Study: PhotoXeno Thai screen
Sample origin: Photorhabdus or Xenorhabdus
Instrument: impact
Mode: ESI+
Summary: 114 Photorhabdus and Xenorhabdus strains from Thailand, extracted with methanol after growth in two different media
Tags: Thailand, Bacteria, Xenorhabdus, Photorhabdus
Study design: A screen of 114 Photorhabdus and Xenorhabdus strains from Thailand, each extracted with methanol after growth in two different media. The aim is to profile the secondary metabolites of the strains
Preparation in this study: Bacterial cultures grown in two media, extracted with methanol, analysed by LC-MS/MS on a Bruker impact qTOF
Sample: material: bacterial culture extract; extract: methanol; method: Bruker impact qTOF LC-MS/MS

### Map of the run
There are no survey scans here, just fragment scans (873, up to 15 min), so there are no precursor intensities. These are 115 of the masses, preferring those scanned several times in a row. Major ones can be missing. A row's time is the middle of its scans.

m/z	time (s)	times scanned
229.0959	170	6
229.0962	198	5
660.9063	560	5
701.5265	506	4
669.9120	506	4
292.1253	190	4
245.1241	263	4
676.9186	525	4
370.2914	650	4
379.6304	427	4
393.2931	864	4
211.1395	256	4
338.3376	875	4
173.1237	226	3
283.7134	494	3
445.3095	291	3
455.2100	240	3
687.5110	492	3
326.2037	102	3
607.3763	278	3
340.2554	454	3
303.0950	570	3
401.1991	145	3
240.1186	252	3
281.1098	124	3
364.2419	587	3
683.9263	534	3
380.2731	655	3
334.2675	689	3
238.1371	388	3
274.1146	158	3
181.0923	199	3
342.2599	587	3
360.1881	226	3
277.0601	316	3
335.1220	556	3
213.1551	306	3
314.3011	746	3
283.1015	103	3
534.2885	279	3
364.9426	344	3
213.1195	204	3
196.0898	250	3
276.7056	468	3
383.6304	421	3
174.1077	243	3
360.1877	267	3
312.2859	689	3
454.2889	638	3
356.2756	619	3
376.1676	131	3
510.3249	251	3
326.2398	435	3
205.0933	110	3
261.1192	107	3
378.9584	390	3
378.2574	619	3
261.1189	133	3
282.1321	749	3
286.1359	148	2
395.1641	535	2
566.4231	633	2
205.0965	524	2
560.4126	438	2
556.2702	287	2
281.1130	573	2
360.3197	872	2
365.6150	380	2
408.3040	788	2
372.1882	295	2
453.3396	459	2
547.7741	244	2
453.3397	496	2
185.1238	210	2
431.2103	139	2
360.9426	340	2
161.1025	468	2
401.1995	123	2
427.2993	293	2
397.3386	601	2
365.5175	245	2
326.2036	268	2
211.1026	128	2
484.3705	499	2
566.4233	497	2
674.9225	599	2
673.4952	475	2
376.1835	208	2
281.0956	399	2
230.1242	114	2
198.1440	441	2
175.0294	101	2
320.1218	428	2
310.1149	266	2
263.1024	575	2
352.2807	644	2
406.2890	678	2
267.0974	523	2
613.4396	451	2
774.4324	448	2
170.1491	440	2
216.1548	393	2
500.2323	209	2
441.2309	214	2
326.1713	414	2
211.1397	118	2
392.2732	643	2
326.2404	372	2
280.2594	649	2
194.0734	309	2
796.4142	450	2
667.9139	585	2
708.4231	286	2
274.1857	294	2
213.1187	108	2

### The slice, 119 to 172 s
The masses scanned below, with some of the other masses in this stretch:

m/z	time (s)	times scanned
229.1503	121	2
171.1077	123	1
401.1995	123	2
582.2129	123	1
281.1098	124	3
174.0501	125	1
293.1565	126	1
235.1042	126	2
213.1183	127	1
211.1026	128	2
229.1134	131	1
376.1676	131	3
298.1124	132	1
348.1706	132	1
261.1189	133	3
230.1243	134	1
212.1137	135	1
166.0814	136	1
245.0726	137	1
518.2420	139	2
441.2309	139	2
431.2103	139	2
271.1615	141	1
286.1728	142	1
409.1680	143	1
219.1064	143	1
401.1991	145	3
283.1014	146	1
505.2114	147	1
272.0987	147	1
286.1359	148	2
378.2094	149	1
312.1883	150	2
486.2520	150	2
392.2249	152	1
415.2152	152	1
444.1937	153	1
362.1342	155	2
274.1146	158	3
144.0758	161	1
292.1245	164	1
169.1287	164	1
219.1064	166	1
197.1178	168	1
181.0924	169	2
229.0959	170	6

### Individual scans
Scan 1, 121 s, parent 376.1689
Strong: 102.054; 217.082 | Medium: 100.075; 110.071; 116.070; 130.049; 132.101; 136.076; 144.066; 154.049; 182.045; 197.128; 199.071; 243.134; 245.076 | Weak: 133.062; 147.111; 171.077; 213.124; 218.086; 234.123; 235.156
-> Ion C15H26N3O8+, likely [M+H]+ of C15H25N3O8; structure open. Likely class: Polypeptides.
Candidates for C15H25N3O8 [M+H]+, with the chance of each:
  Asp-Glu-Ile, CCC(C)C(NC(=O)C(CCC(=O)O)NC(=O)C(N)CC(=O)O)C(=O)O (0.07)
  Asp-Glu-Leu, CC(C)CC(NC(=O)C(CCC(=O)O)NC(=O)C(N)CC(=O)O)C(=O)O (0.06)
  none of these (0.87)
Annotated peaks:
  m/z 245.076 C9H13N2O6+
  m/z 243.134 C11H19N2O4+
  m/z 234.123 C12H16N3O2+
  m/z 217.082 C8H13N2O5+
  m/z 213.124 C10H17N2O3+
  m/z 199.071 C8H11N2O4+
  m/z 197.128 C10H17N2O2+
  m/z 182.045 C8H8NO4+
  m/z 171.077 C7H11N2O3+
  m/z 154.049 C7H8NO3+
  m/z 147.111 C6H15N2O2+
  m/z 144.066 C6H10NO3+
  m/z 136.076 C8H10NO+
  m/z 132.101 C6H14NO2+
  m/z 130.049 C5H8NO3+
  m/z 116.070 C5H10NO2+
  m/z 110.071 C5H8N3+
  m/z 102.054 C4H8NO2+
  m/z 100.075 C5H10NO+

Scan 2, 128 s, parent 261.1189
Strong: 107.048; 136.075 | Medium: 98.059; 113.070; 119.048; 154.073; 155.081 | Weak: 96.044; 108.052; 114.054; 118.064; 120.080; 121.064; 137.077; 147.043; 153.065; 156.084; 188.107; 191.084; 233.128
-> Likely cyclo(tyrosyl-prolyl), O=C1NC(Cc2ccc(O)cc2)C(=O)N2CCCC12 or a close isomer (C14H16N2O3, [M+H]+).
Annotated peaks:
  m/z 155.081 C7H11N2O2+
  m/z 136.075 C8H10NO+
  m/z 120.080 C8H10N+
  m/z 119.048 C8H7O+
  m/z 113.070 C5H9N2O+
  m/z 107.048 C7H7O+
  m/z 98.059 C5H8NO+
  m/z 96.044 C5H6NO+

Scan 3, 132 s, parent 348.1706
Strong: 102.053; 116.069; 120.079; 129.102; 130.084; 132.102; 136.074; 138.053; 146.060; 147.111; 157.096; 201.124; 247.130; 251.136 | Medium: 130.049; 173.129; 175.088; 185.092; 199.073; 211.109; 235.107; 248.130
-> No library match. Formula: undetermined. By mass alone: 116.069 C5H10NO2+, 102.053 C4H8NO2+.

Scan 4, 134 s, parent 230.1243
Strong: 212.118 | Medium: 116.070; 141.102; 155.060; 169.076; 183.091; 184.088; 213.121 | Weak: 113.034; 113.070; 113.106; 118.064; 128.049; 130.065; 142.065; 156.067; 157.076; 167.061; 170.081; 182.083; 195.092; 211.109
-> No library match. Formula: undetermined. By mass alone: 113.106 C6H13N2+.

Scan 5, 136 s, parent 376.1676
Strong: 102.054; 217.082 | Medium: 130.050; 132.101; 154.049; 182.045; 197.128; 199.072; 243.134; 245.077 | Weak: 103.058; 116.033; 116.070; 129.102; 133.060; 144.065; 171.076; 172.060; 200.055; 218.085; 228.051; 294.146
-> Ion C15H26N3O8+, likely [M+H]+ of C15H25N3O8; structure open. Likely class: Polypeptides.
Candidates for C15H25N3O8 [M+H]+, with the chance of each:
  Asp-Glu-Ile, CCC(C)C(NC(=O)C(CCC(=O)O)NC(=O)C(N)CC(=O)O)C(=O)O (0.07)
  Asp-Glu-Leu, CC(C)CC(NC(=O)C(CCC(=O)O)NC(=O)C(N)CC(=O)O)C(=O)O (0.06)
  none of these (0.87)
Annotated peaks:
  m/z 243.134 C11H19N2O4+
  m/z 197.128 C10H17N2O2+
  m/z 182.045 C8H8NO4+
  m/z 172.060 C7H10NO4+
  m/z 171.076 C7H11N2O3+
  m/z 154.049 C7H8NO3+
  m/z 144.065 C6H10NO3+
  m/z 133.060 C4H9N2O3+
  m/z 132.101 C6H14NO2+
  m/z 130.050 C5H8NO3+
  m/z 102.054 C4H8NO2+

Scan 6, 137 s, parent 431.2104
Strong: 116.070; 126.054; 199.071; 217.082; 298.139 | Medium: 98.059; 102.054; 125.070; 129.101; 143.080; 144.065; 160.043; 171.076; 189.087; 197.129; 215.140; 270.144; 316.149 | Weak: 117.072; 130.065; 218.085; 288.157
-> Ion C18H31N4O8+, likely [M+H]+ of C18H30N4O8; structure open.
Annotated peaks:
  m/z 316.149 C13H22N3O6+
  m/z 298.139 C13H20N3O5+
  m/z 217.082 C8H13N2O5+
  m/z 199.071 C8H11N2O4+
  m/z 197.129 C10H17N2O2+
  m/z 189.087 C7H13N2O4+
  m/z 171.076 C7H11N2O3+
  m/z 144.065 C6H10NO3+
  m/z 143.080 C6H11N2O2+
  m/z 130.065 C9H8N+
  m/z 126.054 C6H8NO2+
  m/z 125.070 C6H9N2O+
  m/z 116.070 C5H10NO2+
  m/z 102.054 C4H8NO2+
  m/z 98.059 C5H8NO+

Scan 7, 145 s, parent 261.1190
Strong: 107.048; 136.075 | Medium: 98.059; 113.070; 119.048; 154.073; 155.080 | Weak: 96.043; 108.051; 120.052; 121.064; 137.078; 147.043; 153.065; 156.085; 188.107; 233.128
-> Likely cyclo(tyrosyl-prolyl), O=C1NC(Cc2ccc(O)cc2)C(=O)N2CCCC12 or a close isomer (C14H16N2O3, [M+H]+).
Annotated peaks:
  m/z 155.080 C7H11N2O2+
  m/z 136.075 C8H10NO+
  m/z 119.048 C8H7O+
  m/z 113.070 C5H9N2O+
  m/z 107.048 C7H7O+
  m/z 98.059 C5H8NO+

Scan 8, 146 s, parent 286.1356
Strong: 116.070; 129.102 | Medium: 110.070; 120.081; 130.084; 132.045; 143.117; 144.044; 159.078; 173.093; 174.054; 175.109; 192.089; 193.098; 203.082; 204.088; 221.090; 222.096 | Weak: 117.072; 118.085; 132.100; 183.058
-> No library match. Formula: undetermined. By mass alone: 118.085 C5H12NO2+, 116.070 C5H10NO2+.

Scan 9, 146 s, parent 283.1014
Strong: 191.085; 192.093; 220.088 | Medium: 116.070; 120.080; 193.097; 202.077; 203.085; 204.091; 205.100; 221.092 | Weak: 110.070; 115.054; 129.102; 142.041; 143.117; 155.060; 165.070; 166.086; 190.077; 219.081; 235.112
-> Ion formula C14H16N2NaO3+; adduct and structure open. Another ion of the same compound would help confirm this.

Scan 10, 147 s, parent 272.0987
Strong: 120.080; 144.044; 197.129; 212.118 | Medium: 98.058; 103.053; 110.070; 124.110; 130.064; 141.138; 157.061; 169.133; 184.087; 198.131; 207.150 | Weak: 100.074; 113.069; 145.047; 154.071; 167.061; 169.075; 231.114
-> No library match. Formula: undetermined.

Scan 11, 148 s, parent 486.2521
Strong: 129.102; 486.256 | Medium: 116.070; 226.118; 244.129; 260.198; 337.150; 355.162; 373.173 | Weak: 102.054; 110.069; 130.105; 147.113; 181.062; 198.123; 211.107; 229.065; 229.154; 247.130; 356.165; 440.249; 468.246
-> Best ion formula, uncertain: C21H36N5O8+.
Annotated peaks:
  m/z 486.256 precursor
  m/z 226.118 C10H16N3O3+
  m/z 198.123 C9H16N3O2+
  m/z 147.113 C6H15N2O2+
  m/z 116.070 C5H10NO2+

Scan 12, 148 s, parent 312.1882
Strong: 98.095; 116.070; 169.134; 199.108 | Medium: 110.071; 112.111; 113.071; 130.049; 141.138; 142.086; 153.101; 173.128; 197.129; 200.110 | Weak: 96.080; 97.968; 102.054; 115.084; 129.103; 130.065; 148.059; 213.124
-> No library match. Ranked ion formulas (unconfirmed): C15H26N3O4+, score 0.09. By mass alone: 141.138 C8H17N2+, 116.070 C5H10NO2+, 112.111 C7H14N+, 102.054 C4H8NO2+, 98.095 C6H12N+.

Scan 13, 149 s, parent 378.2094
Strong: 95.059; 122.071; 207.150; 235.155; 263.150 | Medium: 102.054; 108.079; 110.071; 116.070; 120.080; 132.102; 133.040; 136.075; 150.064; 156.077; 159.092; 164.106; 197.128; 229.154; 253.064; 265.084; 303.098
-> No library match. Formula: undetermined. By mass alone: 116.070 C5H10NO2+, 102.054 C4H8NO2+.

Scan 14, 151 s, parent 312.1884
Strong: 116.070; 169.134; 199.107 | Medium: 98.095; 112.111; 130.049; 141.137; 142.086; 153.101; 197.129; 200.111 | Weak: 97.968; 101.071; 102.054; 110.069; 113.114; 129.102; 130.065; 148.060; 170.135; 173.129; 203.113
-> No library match. Ranked ion formulas (unconfirmed): C15H26N3O4+, score 0.17. By mass alone: 141.137 C8H17N2+, 116.070 C5H10NO2+, 112.111 C7H14N+, 102.054 C4H8NO2+, 98.095 C6H12N+.

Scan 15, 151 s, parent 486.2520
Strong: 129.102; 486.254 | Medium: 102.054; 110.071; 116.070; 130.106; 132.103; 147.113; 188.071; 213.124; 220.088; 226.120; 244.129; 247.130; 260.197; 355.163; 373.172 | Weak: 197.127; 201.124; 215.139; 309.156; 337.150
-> Ion C21H36N5O8+, likely [M+H-H2O]+ of C21H37N5O9; structure open. This scan alone may not settle the call.
Annotated peaks:
  m/z 486.254 precursor
  m/z 215.139 C10H19N2O3+
  m/z 197.127 C10H17N2O2+
  m/z 188.071 C11H10NO2+
  m/z 147.113 C6H15N2O2+
  m/z 132.103 C6H14NO2+
  m/z 116.070 C5H10NO2+
  m/z 110.071 C5H8N3+
  m/z 102.054 C4H8NO2+

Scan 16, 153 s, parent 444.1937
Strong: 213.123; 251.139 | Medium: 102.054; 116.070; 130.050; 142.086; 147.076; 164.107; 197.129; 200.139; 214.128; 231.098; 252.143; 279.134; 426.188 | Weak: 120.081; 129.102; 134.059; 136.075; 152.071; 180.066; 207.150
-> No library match. Ranked ion formulas (unconfirmed): C19H30N3O9+, score 0.11. By mass alone: 116.070 C5H10NO2+, 102.054 C4H8NO2+.

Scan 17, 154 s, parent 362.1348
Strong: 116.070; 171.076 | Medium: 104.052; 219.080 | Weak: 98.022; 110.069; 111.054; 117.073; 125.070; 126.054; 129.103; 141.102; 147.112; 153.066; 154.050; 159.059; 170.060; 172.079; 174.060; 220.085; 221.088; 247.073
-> Tentatively Asp-Met-Pro, CSCCC(NC(=O)C(N)CC(=O)O)C(=O)N1CCCC1C(=O)O or a related isomer (C14H23N3O6S, [M+H]+). Likely class: Carboxylic acids and derivatives.
Candidates for C14H23N3O6S [M+H]+, with the chance of each:
  Asp-Met-Pro, CSCCC(NC(=O)C(N)CC(=O)O)C(=O)N1CCCC1C(=O)O (0.41)
  Met-Asp-Pro, CSCCC(N)C(=O)NC(CC(=O)O)C(=O)N1CCCC1C(=O)O (0.04)
  none of these (0.55)
Annotated peaks:
  m/z 219.080 C8H15N2O3S+
  m/z 171.076 C7H11N2O3+
  m/z 159.059 C6H11N2OS+
  m/z 154.050 C7H8NO3+
  m/z 153.066 C7H9N2O2+
  m/z 126.054 C6H8NO2+
  m/z 116.070 C5H10NO2+
  m/z 110.069 C5H8N3+
  m/z 104.052 C4H10NS+

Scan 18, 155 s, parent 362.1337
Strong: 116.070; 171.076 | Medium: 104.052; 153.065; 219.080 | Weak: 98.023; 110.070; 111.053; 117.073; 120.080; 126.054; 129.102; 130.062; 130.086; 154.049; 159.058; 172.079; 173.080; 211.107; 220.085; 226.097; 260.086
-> Tentatively Asp-Met-Pro, CSCCC(NC(=O)C(N)CC(=O)O)C(=O)N1CCCC1C(=O)O or a related isomer (C14H23N3O6S, [M+H]+). Likely class: Carboxylic acids and derivatives.
Candidates for C14H23N3O6S [M+H]+, with the chance of each:
  Asp-Met-Pro, CSCCC(NC(=O)C(N)CC(=O)O)C(=O)N1CCCC1C(=O)O (0.41)
  Met-Asp-Pro, CSCCC(N)C(=O)NC(CC(=O)O)C(=O)N1CCCC1C(=O)O (0.04)
  none of these (0.55)
Annotated peaks:
  m/z 219.080 C8H15N2O3S+
  m/z 171.076 C7H11N2O3+
  m/z 159.058 C6H11N2OS+
  m/z 154.049 C7H8NO3+
  m/z 153.065 C7H9N2O2+
  m/z 126.054 C6H8NO2+
  m/z 116.070 C5H10NO2+
  m/z 110.070 C5H8N3+
  m/z 104.052 C4H10NS+

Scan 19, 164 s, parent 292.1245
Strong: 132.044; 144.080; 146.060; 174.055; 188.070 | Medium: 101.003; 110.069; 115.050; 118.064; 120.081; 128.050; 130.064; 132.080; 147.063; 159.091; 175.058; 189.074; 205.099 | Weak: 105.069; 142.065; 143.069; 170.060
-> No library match. Ranked ion formulas (unconfirmed): C14H18N3O4+, score 0.23.

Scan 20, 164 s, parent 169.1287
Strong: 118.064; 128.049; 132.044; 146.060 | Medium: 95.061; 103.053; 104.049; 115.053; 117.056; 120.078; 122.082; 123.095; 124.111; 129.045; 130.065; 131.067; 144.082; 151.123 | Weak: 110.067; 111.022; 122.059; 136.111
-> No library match. Formula: undetermined.

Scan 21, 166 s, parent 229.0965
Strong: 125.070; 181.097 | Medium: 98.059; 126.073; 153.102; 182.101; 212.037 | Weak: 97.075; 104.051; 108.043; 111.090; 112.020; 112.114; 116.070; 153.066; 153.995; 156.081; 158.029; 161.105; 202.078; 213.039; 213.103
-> Ion C10H17N2O2S+, likely [M+H]+ of C10H16N2O2S; structure open. This scan alone may not settle the call.
Candidates for C10H16N2O2S [M+H]+, with the chance of each:
  cyclo(methionylpropyl), CSCCC1NC(=O)C2CCCN2C1=O (0.38)
  none of these (0.62)
Annotated peaks:
  m/z 181.097 C9H13N2O2+
  m/z 153.102 C8H13N2O+
  m/z 125.070 C6H9N2O+
  m/z 116.070 C5H10NO2+
  m/z 108.043 C6H6NO+
  m/z 98.059 C5H8NO+

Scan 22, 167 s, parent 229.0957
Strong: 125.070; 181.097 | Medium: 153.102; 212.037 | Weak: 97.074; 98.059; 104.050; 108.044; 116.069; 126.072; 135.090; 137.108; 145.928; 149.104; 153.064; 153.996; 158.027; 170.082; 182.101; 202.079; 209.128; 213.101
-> Tentatively cyclo(methionylpropyl), CSCCC1NC(=O)C2CCCN2C1=O or a related isomer (C10H16N2O2S, [M+H]+).
Annotated peaks:
  m/z 181.097 C9H13N2O2+
  m/z 158.027 C6H8NO2S+
  m/z 153.102 C8H13N2O+
  m/z 125.070 C6H9N2O+
  m/z 116.069 C5H10NO2+
  m/z 98.059 C5H8NO+

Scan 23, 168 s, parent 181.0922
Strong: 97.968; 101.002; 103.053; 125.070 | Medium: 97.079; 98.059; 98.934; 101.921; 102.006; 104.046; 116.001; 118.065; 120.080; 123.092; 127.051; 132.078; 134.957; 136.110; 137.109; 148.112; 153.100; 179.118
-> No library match. Formula: undetermined.

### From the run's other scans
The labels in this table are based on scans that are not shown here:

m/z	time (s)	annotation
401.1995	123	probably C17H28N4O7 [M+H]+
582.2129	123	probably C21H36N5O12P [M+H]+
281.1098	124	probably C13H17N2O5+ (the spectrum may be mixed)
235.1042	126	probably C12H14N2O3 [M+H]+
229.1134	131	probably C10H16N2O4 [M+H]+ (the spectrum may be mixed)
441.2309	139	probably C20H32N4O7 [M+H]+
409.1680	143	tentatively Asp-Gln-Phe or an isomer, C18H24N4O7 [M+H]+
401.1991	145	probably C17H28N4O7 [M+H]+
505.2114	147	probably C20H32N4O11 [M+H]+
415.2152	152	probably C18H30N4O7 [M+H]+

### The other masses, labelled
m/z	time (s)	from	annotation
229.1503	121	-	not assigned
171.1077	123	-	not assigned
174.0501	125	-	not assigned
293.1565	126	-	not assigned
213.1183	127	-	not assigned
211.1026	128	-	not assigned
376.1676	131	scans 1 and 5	probably C15H25N3O8 [M+H]+
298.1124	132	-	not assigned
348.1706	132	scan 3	not assigned
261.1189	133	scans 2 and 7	likely cyclo(tyrosyl-prolyl) or an isomer, C14H16N2O3 [M+H]+
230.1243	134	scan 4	not assigned
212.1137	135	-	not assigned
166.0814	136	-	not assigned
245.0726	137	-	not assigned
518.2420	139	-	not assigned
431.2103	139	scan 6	probably C18H30N4O8 [M+H]+
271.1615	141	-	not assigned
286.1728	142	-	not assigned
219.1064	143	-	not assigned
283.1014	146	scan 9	probably C14H16N2NaO3+
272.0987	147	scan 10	not assigned
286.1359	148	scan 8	not assigned
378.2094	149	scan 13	not assigned
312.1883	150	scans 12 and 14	not assigned
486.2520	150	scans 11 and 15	probably C21H37N5O9 [M+H-H2O]+
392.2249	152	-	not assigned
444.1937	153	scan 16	not assigned
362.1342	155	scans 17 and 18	tentatively Asp-Met-Pro or an isomer, C14H23N3O6S [M+H]+
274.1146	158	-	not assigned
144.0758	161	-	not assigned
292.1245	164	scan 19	not assigned
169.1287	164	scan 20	not assigned
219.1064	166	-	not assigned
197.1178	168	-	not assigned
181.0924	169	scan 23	not assigned
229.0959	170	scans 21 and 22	tentatively cyclo(methionylpropyl) or an isomer, C10H16N2O2S [M+H]+